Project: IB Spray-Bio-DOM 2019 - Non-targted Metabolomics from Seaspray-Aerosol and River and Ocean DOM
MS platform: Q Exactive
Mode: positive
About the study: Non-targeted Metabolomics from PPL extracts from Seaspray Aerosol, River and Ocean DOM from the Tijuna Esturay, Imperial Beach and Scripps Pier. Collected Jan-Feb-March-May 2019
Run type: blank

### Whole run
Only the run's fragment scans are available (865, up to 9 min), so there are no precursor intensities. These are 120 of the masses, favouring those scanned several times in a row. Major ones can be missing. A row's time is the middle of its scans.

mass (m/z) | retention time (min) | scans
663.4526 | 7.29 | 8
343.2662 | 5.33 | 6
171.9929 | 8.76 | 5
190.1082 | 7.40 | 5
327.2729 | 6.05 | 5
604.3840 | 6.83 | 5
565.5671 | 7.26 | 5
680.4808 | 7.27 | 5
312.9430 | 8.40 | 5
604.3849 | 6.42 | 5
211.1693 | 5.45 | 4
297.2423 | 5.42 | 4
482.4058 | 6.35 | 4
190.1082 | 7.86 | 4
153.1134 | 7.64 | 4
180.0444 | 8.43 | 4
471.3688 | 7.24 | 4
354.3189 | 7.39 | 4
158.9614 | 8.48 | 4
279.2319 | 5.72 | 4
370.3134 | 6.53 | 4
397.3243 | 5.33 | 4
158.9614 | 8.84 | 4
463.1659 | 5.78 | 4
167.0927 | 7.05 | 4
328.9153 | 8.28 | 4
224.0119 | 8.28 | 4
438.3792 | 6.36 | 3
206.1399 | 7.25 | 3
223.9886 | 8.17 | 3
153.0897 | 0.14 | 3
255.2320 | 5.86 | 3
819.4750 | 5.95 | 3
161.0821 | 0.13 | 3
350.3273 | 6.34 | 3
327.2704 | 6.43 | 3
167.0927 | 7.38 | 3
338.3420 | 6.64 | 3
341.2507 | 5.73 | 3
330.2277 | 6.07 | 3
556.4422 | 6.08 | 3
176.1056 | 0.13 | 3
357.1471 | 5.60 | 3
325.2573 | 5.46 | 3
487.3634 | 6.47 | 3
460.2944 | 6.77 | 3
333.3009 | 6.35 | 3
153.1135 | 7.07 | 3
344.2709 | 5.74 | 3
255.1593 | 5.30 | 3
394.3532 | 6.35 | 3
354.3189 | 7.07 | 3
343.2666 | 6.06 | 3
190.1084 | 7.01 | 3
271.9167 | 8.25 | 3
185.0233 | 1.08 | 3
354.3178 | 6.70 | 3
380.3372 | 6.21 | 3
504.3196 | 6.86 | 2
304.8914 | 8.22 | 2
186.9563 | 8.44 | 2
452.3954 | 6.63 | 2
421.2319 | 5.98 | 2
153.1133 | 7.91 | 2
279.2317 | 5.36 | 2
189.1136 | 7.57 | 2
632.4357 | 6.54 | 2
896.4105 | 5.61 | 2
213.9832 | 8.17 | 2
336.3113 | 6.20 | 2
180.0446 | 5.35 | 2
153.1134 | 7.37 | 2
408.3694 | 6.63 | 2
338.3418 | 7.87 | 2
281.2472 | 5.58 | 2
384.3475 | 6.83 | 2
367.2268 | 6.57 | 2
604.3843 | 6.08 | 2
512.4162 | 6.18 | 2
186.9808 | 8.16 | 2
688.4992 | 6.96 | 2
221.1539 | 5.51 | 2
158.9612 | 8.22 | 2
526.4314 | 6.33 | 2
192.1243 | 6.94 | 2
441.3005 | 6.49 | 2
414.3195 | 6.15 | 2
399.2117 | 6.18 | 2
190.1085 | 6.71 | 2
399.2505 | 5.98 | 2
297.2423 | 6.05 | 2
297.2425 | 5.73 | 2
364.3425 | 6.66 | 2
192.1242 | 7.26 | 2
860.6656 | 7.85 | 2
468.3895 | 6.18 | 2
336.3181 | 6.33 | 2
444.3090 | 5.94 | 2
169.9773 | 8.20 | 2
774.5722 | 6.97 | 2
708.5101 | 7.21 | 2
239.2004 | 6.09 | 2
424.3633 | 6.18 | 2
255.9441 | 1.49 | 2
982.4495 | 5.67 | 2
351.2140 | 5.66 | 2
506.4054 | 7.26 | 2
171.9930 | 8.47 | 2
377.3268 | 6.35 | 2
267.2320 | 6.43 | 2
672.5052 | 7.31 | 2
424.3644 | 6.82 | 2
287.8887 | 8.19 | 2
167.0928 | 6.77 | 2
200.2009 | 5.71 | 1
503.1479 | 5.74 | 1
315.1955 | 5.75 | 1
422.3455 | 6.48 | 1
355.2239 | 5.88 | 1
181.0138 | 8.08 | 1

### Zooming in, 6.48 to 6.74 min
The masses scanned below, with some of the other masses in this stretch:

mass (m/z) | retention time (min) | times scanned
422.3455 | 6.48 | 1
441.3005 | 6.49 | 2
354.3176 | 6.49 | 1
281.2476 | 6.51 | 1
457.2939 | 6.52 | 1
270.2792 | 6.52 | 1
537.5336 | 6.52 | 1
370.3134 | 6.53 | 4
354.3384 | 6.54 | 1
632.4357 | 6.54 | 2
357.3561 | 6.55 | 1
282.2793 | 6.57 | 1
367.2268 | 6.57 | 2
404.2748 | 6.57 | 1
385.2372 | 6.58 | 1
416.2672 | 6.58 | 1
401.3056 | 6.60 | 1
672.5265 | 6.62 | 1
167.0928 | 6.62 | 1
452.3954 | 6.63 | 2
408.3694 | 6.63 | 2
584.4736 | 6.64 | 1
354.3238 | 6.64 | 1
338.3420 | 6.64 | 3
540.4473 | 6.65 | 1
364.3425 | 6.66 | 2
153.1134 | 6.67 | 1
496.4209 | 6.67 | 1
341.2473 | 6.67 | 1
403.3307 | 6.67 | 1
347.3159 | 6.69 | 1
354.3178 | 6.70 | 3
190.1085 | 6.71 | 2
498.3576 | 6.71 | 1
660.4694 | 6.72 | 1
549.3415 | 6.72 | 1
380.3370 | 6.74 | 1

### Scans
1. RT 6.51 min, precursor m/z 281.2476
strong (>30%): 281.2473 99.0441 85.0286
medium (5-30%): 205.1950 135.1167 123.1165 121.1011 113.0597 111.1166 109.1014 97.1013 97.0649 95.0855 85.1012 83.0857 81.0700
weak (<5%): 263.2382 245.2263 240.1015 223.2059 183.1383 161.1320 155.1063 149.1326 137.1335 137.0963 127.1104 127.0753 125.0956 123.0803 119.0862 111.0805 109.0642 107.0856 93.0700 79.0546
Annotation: Ion formula C18H33O2+; adduct and structure open. Estimated probability 0.99.
Peak assignments: 281.2473 = C18H33O2+ (precursor) | 205.1950 = C15H25+ | 183.1383 = C11H19O2+ | 149.1326 = C11H17+ | 135.1167 = C10H15+ | 127.0753 = C7H11O2+ | 123.1165 = C9H15+ | 121.1011 = C9H13+ | 113.0597 = C6H9O2+ | 111.1166 = C8H15+ | 109.1014 = C8H13+ | 107.0856 = C8H11+ | 99.0441 = C5H7O2+ | 97.1013 = C7H13+ | 97.0649 = C6H9O+ | 95.0855 = C7H11+ | 93.0700 = C7H9+ | 85.1012 = C6H13+ | 85.0286 = C4H5O2+ | 83.0857 = C6H11+ | 81.0700 = C6H9+

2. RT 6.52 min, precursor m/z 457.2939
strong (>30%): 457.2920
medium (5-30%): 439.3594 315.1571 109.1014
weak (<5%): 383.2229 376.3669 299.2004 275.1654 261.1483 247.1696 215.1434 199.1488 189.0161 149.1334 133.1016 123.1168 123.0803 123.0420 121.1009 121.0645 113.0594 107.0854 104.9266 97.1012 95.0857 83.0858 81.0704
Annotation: Ion formula C20H45N2O7S+; adduct and structure open. Another ion of the same compound would help confirm this.

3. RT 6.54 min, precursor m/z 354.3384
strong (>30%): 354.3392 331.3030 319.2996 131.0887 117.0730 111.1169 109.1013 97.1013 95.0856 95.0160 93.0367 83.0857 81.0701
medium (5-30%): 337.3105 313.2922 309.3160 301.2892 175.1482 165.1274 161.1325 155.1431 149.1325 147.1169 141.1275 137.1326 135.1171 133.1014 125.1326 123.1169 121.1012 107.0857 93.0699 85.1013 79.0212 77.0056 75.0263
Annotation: Ion formula C22H44NO2+; adduct and structure open. Estimated probability 0.96.
Peak assignments: 354.3392 = C22H44NO2+ (precursor) | 337.3105 = C22H41O2+ | 319.2996 = C22H39O+ | 309.3160 = C21H41O+ | 301.2892 = C22H37+ | 175.1482 = C13H19+ | 165.1274 = C11H17O+ | 161.1325 = C12H17+ | 155.1431 = C10H19O+ | 149.1325 = C11H17+ | 147.1169 = C11H15+ | 141.1275 = C9H17O+ | 137.1326 = C10H17+ | 135.1171 = C10H15+ | 133.1014 = C10H13+ | 125.1326 = C9H17+ | 123.1169 = C9H15+ | 121.1012 = C9H13+ | 111.1169 = C8H15+ | 109.1013 = C8H13+ | 107.0857 = C8H11+ | 97.1013 = C7H13+ | 95.0856 = C7H11+ | 93.0699 = C7H9+ | 85.1013 = C6H13+ | 83.0857 = C6H11+ | 81.0701 = C6H9+

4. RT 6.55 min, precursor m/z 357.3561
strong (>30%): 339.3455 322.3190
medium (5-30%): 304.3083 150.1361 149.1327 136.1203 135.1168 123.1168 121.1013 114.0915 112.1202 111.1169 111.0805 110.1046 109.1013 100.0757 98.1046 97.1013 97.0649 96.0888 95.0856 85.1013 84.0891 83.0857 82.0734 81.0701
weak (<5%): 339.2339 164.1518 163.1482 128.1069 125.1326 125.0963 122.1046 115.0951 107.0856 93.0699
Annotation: Neutral losses: H2O to 339.3455, H2O + NH3 to 322.3190. Low-mass fragments fit 149.1327 C11H17+, 135.1168 C10H15+, 123.1168 C9H15+, 121.1013 C9H13+, 114.0915 C6H12NO+, 111.1169 C8H15+, 111.0805 C7H11O+, 109.1013 C8H13+, 100.0757 C5H10NO+, 97.1013 C7H13+, 97.0649 C6H9O+, 95.0856 C7H11+, 85.1013 C6H13+, 83.0857 C6H11+, 81.0701 C6H9+.

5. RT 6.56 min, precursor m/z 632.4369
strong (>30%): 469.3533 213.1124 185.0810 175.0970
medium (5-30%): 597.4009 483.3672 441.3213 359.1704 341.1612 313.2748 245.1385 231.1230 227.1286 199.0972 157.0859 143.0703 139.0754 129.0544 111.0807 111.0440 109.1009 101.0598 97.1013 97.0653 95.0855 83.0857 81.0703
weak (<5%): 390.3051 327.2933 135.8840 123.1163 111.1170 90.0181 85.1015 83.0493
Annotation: Ion formula probably C33H62NO10+. Estimated probability 0.56.
Peak assignments: 597.4009 = C33H57O9+ | 483.3672 = C28H51O6+ | 469.3533 = C27H49O6+ | 441.3213 = C25H45O6+ | 359.1704 = C17H27O8+ | 341.1612 = C20H23NO4+• | 313.2748 = C19H37O3+ | 245.1385 = C12H21O5+ | 231.1230 = C11H19O5+ | 227.1286 = C12H19O4+ | 213.1124 = C11H17O4+ | 199.0972 = C10H15O4+ | 185.0810 = C9H13O4+ | 175.0970 = C8H15O4+ | 157.0859 = C8H13O3+ | 143.0703 = C7H11O3+ | 139.0754 = C8H11O2+ | 129.0544 = C6H9O3+ | 111.1170 = C8H15+ | 111.0807 = C7H11O+ | 111.0440 = C6H7O2+ | 109.1009 = C8H13+ | 101.0598 = C5H9O2+ | 97.1013 = C7H13+ | 97.0653 = C6H9O+ | 95.0855 = C7H11+ | 85.1015 = C6H13+ | 83.0857 = C6H11+ | 83.0493 = C5H7O+ | 81.0703 = C6H9+

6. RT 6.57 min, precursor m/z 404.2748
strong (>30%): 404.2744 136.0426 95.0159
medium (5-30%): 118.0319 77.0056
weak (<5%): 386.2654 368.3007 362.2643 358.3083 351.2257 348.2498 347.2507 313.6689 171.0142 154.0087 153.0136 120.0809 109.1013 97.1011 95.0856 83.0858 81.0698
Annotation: Candidate ion formulas, none certain: C21H43NO2PS+, score 0.52. If right, neutral C21H42NO2PS, [M+H]+.

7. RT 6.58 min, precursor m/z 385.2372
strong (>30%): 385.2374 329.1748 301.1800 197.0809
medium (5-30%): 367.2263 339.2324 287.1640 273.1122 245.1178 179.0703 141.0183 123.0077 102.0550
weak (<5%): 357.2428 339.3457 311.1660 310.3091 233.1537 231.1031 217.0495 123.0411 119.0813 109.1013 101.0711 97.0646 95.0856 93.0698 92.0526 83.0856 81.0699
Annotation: Ion formula C24H33O4+; adduct and structure open. Estimated probability 0.95.
Peak assignments: 385.2374 = C24H33O4+ (precursor) | 367.2263 = C24H31O3+ | 339.2324 = C23H31O2+ | 329.1748 = C20H25O4+ | 301.1800 = C19H25O3+ | 287.1640 = C18H23O3+ | 273.1122 = C16H17O4+ | 245.1178 = C15H17O3+ | 233.1537 = C15H21O2+ | 197.0809 = C10H13O4+ | 179.0703 = C10H11O3+ | 141.0183 = C6H5O4+

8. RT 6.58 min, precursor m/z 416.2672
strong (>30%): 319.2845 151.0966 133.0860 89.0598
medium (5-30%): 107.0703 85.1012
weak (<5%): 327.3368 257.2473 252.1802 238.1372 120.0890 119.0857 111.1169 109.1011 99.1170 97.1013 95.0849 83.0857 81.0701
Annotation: Likely 2-[2-(2-dodecoxyethoxy)ethoxy]ethyl hydrogen sulfate, CCCCCCCCCCCCOCCOCCOCCOS(=O)(=O)O or a close isomer (C18H38O7S, [M+NH4]+). Estimated probability 0.70.
Peak assignments: 319.2845 = C18H39O4+ | 257.2473 = C16H33O2+ | 151.0966 = C6H15O4+ | 133.0860 = C6H13O3+ | 107.0703 = C4H11O3+ | 89.0598 = C4H9O2+ | 85.1012 = C6H13+

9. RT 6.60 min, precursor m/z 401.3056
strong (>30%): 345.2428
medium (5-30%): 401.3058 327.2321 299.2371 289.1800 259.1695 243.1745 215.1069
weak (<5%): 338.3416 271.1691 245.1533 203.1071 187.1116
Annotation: C26H41O3+; most likely C26H40O3 as [M+H]+. No structure assigned. Estimated probability 0.87.
Peak assignments: 401.3058 = C26H41O3+ (precursor) | 345.2428 = C22H33O3+ | 327.2321 = C22H31O2+ | 299.2371 = C21H31O+ | 289.1800 = C18H25O3+ | 271.1691 = C18H23O2+ | 259.1695 = C17H23O2+ | 243.1745 = C17H23O+ | 215.1069 = C14H15O2+

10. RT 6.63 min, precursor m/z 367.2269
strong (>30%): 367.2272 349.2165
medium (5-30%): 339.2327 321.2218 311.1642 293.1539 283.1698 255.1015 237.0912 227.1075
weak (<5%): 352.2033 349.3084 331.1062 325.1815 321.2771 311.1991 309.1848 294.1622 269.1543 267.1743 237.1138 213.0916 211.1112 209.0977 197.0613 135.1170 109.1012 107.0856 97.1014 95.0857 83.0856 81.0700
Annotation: Ion formula C24H31O3+; adduct and structure open. Estimated probability 0.99.
Peak assignments: 367.2272 = C24H31O3+ (precursor) | 349.2165 = C24H29O2+ | 339.2327 = C23H31O2+ | 321.2218 = C23H29O+ | 311.1642 = C20H23O3+ | 309.1848 = C21H25O2+ | 293.1539 = C20H21O2+ | 283.1698 = C19H23O2+ | 269.1543 = C18H21O2+ | 255.1015 = C16H15O3+ | 237.0912 = C16H13O2+ | 227.1075 = C15H15O2+ | 213.0916 = C14H13O2+ | 109.1012 = C8H13+ | 95.0857 = C7H11+ | 81.0700 = C6H9+

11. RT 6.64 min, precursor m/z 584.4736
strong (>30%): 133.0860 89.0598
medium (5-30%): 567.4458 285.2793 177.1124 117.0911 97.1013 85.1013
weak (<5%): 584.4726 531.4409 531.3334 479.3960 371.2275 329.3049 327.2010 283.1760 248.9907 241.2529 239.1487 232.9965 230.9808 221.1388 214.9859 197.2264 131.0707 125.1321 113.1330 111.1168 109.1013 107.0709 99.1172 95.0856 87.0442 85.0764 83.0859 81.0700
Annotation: Tentatively CCCCCCCCCCCCCCOCCOCCOCCOCCOCCOCCOCCOCCO or a related isomer (C30H62O9, [M+NH4]+). Estimated probability 0.65.
Peak assignments: 584.4726 = C30H66NO9+ (precursor) | 567.4458 = C30H63O9+ | 371.2275 = C16H35O9+ | 285.2793 = C18H37O2+ | 177.1124 = C8H17O4+ | 133.0860 = C6H13O3+ | 117.0911 = C6H13O2+ | 111.1168 = C8H15+ | 97.1013 = C7H13+ | 89.0598 = C4H9O2+ | 87.0442 = C4H7O2+ | 85.1013 = C6H13+

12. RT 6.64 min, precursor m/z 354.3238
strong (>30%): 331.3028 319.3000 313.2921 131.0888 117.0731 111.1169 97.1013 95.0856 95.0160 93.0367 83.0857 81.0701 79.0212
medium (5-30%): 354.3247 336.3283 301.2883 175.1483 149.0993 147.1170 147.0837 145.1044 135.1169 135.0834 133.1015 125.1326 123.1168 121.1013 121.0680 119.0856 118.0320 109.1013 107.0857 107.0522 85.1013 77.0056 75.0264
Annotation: Low-mass fragments fit 147.1170 C11H15+, 135.1169 C10H15+, 133.1015 C10H13+, 125.1326 C9H17+, 123.1168 C9H15+, 121.1013 C9H13+, 119.0856 C9H11+, 111.1169 C8H15+, 109.1013 C8H13+, 107.0857 C8H11+, 97.1013 C7H13+, 95.0856 C7H11+, 85.1013 C6H13+, 83.0857 C6H11+, 81.0701 C6H9+.

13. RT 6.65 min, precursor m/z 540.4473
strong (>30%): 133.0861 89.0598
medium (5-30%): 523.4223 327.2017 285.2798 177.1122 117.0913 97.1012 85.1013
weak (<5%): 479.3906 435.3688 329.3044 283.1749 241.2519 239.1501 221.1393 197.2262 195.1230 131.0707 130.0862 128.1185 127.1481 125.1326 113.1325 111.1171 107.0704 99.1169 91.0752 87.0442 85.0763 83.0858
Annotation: Tentatively CCCCCCCCCCCCCCOCCOCCOCCOCCOCCOCCOCCO or a related isomer (C28H58O8, [M+NH4]+). Estimated probability 0.53.
Peak assignments: 523.4223 = C28H59O8+ | 327.2017 = C14H31O8+ | 285.2798 = C18H37O2+ | 117.0913 = C6H13O2+ | 97.1012 = C7H13+ | 85.1013 = C6H13+

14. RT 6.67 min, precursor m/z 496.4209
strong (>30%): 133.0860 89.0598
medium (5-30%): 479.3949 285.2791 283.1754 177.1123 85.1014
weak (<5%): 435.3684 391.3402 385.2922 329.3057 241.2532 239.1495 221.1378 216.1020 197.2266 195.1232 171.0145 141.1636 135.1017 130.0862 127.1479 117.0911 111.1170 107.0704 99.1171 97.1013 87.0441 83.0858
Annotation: Tentatively 3,6,9,12,15,18-Hexaoxadotriacontan-1-ol, CCCCCCCCCCCCCCOCCOCCOCCOCCOCCOCCO or a related isomer (C26H54O7, [M+NH4]+). Estimated probability 0.59.
Peak assignments: 479.3949 = C26H55O7+ | 283.1754 = C12H27O7+ | 85.1014 = C6H13+

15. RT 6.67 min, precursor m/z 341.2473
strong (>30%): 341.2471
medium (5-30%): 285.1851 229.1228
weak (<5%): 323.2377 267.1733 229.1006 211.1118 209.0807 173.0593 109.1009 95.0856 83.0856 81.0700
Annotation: Ion formula C23H33O2+; adduct and structure open. Estimated probability 0.99.
Peak assignments: 341.2471 = C23H33O2+ (precursor) | 323.2377 = C23H31O+ | 285.1851 = C19H25O2+ | 229.1228 = C15H17O2+ | 211.1118 = C15H15O+ | 173.0593 = C11H9O2+ | 109.1009 = C8H13+ | 95.0856 = C7H11+ | 81.0700 = C6H9+

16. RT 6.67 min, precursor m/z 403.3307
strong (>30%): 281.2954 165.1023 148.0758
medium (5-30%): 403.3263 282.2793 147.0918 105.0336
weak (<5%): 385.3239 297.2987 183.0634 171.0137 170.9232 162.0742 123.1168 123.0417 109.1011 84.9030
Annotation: C25H43N2O2+; most likely C25H42N2O2 as [M+H]+. No structure assigned. Estimated probability 0.99.
Peak assignments: 282.2793 = C18H36NO+ | 281.2954 = C18H37N2+ | 165.1023 = C9H13N2O+ | 148.0758 = C9H10NO+ | 147.0918 = C9H11N2+ | 105.0336 = C7H5O+

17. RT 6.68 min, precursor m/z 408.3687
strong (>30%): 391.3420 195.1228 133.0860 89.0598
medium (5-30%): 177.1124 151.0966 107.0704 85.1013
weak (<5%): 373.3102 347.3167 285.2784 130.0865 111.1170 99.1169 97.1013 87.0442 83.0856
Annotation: Tentatively 2-[2-[2-(2-tetradecoxyethoxy)ethoxy]ethoxy]ethanol, CCCCCCCCCCCCCCOCCOCCOCCOCCO or a related isomer (C22H46O5, [M+NH4]+). Estimated probability 0.69.
Peak assignments: 391.3420 = C22H47O5+ | 195.1228 = C8H19O5+ | 151.0966 = C6H15O4+ | 107.0704 = C4H11O3+ | 85.1013 = C6H13+

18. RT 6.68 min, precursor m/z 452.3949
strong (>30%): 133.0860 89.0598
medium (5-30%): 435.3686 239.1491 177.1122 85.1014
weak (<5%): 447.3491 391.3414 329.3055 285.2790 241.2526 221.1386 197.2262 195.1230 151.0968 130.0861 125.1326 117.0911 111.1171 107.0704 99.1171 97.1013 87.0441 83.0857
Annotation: Tentatively CCCCCCCCCCCCCCOCCOCCOCCOCCOCCO or a related isomer (C24H50O6, [M+NH4]+). Estimated probability 0.54.
Peak assignments: 435.3686 = C24H51O6+ | 239.1491 = C10H23O6+ | 151.0968 = C6H15O4+ | 85.1014 = C6H13+

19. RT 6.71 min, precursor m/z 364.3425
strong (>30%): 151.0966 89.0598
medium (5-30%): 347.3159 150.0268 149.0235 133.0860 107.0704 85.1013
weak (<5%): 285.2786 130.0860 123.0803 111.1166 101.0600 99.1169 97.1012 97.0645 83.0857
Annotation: Tentatively 2-[2-(2-tetradecoxyethoxy)ethoxy]ethanol, CCCCCCCCCCCCCCOCCOCCOCCO or a related isomer (C20H42O4, [M+NH4]+). Estimated probability 0.60.
Peak assignments: 347.3159 = C20H43O4+ | 151.0966 = C6H15O4+ | 107.0704 = C4H11O3+ | 85.1013 = C6H13+

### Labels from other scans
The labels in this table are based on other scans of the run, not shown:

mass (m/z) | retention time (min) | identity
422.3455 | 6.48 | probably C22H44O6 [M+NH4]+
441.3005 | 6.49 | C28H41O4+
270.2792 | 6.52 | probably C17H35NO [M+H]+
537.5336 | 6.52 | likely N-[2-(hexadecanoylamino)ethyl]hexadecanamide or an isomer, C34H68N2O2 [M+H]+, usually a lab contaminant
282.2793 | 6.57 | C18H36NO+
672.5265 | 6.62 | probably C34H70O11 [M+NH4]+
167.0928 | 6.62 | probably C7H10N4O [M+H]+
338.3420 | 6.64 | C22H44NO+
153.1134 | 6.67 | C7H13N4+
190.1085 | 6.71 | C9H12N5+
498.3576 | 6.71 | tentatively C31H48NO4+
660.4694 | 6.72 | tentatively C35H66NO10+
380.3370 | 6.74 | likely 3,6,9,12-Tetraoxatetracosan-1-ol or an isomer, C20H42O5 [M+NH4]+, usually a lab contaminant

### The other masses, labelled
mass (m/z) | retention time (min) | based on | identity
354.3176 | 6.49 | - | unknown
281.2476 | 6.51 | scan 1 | C18H33O2+
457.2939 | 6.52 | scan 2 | probably C20H45N2O7S+
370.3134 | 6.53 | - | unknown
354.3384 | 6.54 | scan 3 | C22H44NO2+
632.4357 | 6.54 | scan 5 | tentatively C33H62NO10+
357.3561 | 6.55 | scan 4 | unknown
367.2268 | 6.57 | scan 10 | C24H31O3+
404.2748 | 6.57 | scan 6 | unknown
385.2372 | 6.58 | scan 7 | C24H33O4+
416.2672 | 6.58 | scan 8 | likely 2-[2-(2-dodecoxyethoxy)ethoxy]ethyl hydrogen sulfate or an isomer, C18H38O7S [M+NH4]+, usually a lab contaminant
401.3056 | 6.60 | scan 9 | probably C26H40O3 [M+H]+
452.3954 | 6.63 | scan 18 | tentatively CCCCCCCCCCCCCCOCCOCCOCCOCCOCCO or an isomer, C24H50O6 [M+NH4]+, usually a lab contaminant
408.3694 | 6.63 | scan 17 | tentatively 2-[2-[2-(2-tetradecoxyethoxy)ethoxy]ethoxy]ethanol or an isomer, C22H46O5 [M+NH4]+, usually a lab contaminant
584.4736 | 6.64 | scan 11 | tentatively CCCCCCCCCCCCCCOCCOCCOCCOCCOCCOCCOCCOCCO or an isomer, C30H62O9 [M+NH4]+, usually a lab contaminant
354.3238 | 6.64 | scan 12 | unknown
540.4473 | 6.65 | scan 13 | tentatively CCCCCCCCCCCCCCOCCOCCOCCOCCOCCOCCOCCO or an isomer, C28H58O8 [M+NH4]+, usually a lab contaminant
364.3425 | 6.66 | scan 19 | tentatively 2-[2-(2-tetradecoxyethoxy)ethoxy]ethanol or an isomer, C20H42O4 [M+NH4]+, usually a lab contaminant
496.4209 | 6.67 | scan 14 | tentatively 3,6,9,12,15,18-Hexaoxadotriacontan-1-ol or an isomer, C26H54O7 [M+NH4]+, usually a lab contaminant
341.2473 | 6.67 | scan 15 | C23H33O2+
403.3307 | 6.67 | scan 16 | probably C25H42N2O2 [M+H]+
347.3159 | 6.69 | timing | probably [M+H]+ of the molecule that gives 364.3425 (tentatively 2-[2-(2-tetradecoxyethoxy)ethoxy]ethanol or an isomer), usually a lab contaminant
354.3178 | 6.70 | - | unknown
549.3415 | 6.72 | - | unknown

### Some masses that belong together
- At 6.66 min, 2 masses probably come from one molecule, tentatively 2-[2-(2-tetradecoxyethoxy)ethoxy]ethanol or an isomer (C20H42O4), usually a lab contaminant: 364.3425 [M+NH4]+ and 347.3159 [M+H]+.